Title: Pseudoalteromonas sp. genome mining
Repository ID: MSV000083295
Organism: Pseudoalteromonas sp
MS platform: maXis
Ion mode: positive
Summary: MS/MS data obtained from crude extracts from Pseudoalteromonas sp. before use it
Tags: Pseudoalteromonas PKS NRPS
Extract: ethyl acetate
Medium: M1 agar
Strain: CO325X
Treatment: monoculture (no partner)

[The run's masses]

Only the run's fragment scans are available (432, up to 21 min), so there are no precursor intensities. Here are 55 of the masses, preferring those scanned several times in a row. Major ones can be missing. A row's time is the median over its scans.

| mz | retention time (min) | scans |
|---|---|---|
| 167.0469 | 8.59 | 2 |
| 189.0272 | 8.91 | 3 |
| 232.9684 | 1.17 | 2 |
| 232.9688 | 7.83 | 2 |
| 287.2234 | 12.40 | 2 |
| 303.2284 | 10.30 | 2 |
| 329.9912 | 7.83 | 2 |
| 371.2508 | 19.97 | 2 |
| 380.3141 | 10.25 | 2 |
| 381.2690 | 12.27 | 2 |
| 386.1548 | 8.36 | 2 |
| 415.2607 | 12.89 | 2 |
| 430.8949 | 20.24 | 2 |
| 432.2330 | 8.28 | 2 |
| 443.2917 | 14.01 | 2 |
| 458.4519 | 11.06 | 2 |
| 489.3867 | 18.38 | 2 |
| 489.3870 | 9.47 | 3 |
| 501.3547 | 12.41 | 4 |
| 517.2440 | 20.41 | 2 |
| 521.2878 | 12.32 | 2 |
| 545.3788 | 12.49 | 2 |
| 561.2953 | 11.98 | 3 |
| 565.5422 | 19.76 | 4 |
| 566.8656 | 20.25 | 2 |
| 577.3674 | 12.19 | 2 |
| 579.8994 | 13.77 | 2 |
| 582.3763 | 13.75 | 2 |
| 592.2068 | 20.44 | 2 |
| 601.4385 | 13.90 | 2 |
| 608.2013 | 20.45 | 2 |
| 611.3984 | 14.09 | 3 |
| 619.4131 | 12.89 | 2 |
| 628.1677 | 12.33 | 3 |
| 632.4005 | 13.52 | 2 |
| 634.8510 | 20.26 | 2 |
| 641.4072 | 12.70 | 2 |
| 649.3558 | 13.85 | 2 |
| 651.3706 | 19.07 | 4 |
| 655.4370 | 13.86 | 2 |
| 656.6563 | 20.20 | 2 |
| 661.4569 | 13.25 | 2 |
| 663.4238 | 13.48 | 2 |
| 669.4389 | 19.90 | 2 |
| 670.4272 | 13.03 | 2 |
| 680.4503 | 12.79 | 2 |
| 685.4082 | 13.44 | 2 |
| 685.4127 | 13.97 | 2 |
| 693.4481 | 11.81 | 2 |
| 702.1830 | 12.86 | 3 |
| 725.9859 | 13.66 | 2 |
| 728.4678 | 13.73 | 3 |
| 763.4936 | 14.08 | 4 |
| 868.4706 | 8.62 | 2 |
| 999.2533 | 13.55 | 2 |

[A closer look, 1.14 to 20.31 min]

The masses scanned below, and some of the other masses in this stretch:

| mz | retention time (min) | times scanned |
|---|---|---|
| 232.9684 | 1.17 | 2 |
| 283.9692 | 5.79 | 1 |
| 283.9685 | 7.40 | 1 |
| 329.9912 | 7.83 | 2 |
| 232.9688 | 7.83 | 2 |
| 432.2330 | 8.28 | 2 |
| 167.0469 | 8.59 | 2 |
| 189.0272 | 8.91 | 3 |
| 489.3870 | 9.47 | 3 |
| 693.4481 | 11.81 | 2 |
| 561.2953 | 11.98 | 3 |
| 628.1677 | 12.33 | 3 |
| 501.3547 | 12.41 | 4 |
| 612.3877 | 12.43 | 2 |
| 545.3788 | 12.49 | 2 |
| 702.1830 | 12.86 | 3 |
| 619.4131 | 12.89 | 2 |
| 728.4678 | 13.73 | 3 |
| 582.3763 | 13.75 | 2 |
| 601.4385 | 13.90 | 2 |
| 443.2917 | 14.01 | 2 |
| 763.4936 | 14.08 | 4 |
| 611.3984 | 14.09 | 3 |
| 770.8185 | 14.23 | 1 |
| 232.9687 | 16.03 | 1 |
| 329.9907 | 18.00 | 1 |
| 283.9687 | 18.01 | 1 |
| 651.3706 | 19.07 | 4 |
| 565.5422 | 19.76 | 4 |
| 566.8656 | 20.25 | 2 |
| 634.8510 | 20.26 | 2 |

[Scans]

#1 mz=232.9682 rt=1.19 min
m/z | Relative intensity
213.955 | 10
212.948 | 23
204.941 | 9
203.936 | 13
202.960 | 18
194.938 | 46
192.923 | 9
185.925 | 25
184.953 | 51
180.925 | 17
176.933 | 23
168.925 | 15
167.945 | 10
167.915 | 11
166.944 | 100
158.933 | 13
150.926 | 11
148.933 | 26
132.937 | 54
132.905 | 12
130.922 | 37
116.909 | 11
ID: Reads as inorganic or metal-containing ion. Estimated probability 0.80.

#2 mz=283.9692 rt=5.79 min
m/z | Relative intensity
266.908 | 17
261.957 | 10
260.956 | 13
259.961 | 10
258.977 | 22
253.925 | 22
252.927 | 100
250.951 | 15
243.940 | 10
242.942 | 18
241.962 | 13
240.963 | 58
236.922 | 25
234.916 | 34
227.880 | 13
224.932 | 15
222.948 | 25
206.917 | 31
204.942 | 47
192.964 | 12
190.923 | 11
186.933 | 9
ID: Ion formula probably C7H8N3NaO2PS2+. Estimated probability 0.82.

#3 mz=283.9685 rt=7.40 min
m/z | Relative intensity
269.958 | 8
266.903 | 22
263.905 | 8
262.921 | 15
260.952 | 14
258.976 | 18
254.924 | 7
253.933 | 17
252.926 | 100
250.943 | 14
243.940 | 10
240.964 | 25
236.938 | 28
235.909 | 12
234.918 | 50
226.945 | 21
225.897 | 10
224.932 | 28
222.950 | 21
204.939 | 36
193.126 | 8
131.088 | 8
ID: Ion formula probably C7H8N3NaO2PS2+. Estimated probability 0.66.

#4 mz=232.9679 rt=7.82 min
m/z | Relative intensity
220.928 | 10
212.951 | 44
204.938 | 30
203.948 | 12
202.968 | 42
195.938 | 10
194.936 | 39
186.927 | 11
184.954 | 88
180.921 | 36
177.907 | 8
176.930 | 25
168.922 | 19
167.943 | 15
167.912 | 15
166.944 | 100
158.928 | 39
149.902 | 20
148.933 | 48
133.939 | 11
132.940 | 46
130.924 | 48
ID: Reads as inorganic or metal-containing ion. Estimated probability 0.80.

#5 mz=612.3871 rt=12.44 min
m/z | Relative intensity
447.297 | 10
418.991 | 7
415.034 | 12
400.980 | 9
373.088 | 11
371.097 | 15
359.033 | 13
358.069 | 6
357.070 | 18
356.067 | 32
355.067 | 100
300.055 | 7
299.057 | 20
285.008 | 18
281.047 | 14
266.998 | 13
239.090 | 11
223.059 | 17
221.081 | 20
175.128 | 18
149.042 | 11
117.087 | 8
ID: Reads as siloxane background ion. Estimated probability 0.95.

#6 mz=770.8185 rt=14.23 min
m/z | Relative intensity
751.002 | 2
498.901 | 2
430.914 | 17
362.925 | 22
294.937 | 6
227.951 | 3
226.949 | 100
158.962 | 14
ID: Probably not a sample metabolite as such: salt cluster ion, C8H13O23S2Na10+. Estimated probability 0.84.

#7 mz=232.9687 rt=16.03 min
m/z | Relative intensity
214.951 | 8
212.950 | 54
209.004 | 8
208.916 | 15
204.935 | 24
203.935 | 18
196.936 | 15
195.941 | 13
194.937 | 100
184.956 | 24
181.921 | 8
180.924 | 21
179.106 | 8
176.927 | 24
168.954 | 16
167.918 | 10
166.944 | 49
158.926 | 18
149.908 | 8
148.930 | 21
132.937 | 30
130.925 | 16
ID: Reads as inorganic or metal-containing ion. This scan alone may not settle the call. Estimated probability 0.78.

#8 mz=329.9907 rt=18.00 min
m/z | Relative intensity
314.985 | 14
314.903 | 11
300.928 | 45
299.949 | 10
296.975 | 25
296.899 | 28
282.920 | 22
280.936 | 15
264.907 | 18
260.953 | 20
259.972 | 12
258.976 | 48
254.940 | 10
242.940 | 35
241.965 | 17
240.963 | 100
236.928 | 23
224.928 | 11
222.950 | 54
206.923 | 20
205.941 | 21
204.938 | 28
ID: Reads as inorganic or metal-containing ion. Estimated probability 0.80.

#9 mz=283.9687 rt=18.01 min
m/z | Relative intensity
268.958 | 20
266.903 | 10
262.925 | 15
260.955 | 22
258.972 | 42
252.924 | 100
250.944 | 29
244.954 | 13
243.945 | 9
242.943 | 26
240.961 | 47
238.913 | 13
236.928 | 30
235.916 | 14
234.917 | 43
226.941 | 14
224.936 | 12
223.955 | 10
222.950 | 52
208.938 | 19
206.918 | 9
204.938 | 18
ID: Ion formula probably C7H8N3NaO2PS2+. This scan alone may not settle the call. Estimated probability 0.73.

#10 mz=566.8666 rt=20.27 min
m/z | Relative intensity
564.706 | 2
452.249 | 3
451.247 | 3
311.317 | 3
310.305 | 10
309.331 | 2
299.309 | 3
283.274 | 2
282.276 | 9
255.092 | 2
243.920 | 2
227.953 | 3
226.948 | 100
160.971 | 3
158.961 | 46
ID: Reads as inorganic or metal-containing ion. Estimated probability 0.80.

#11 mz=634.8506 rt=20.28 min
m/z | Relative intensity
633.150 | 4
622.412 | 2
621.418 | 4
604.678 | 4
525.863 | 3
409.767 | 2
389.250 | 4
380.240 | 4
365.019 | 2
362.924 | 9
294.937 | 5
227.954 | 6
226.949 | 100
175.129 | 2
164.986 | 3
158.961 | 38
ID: Reads as inorganic or metal-containing ion. Estimated probability 0.80.

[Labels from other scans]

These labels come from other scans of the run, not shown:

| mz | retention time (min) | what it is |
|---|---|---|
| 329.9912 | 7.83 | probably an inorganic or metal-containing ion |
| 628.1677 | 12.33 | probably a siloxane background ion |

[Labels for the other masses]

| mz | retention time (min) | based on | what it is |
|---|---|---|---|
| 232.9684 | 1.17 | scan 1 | probably an inorganic or metal-containing ion |
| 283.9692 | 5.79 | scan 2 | tentatively C7H8N3NaO2PS2+ |
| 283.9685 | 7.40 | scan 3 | tentatively C7H8N3NaO2PS2+ |
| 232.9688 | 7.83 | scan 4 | probably an inorganic or metal-containing ion |
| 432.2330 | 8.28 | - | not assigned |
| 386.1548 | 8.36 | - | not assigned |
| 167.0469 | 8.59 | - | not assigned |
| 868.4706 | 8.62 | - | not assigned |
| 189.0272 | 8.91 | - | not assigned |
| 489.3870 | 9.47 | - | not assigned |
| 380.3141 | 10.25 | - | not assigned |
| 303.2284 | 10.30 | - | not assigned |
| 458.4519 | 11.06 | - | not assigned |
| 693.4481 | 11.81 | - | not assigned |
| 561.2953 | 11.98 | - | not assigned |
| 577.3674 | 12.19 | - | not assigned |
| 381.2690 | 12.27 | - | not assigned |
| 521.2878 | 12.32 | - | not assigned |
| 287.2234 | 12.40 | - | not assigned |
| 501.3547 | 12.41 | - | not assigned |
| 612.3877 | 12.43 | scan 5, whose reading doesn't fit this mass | not assigned |
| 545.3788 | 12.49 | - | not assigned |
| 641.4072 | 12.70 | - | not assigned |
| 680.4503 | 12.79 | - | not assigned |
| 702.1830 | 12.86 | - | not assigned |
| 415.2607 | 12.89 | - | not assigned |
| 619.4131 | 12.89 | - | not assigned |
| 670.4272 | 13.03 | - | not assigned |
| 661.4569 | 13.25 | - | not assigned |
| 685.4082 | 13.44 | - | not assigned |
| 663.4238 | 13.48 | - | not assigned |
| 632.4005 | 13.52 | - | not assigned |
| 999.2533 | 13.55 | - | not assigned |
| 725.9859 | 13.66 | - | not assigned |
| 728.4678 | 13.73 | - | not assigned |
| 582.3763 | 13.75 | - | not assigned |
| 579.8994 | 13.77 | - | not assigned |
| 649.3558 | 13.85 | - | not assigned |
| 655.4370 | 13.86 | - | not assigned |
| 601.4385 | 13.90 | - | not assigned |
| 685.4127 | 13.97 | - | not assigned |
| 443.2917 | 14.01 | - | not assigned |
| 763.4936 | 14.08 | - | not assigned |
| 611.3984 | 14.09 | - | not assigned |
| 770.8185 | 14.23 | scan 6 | probably a salt cluster ion |
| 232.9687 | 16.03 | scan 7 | probably an inorganic or metal-containing ion |
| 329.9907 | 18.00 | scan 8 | probably an inorganic or metal-containing ion |
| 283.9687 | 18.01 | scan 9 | tentatively C7H8N3NaO2PS2+ |
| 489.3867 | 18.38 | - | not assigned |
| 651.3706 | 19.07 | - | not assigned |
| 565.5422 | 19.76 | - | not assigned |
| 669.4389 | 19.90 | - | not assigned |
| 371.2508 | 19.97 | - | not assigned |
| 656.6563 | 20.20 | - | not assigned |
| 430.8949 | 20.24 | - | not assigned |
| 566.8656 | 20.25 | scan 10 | probably an inorganic or metal-containing ion |
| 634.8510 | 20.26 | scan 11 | probably an inorganic or metal-containing ion |
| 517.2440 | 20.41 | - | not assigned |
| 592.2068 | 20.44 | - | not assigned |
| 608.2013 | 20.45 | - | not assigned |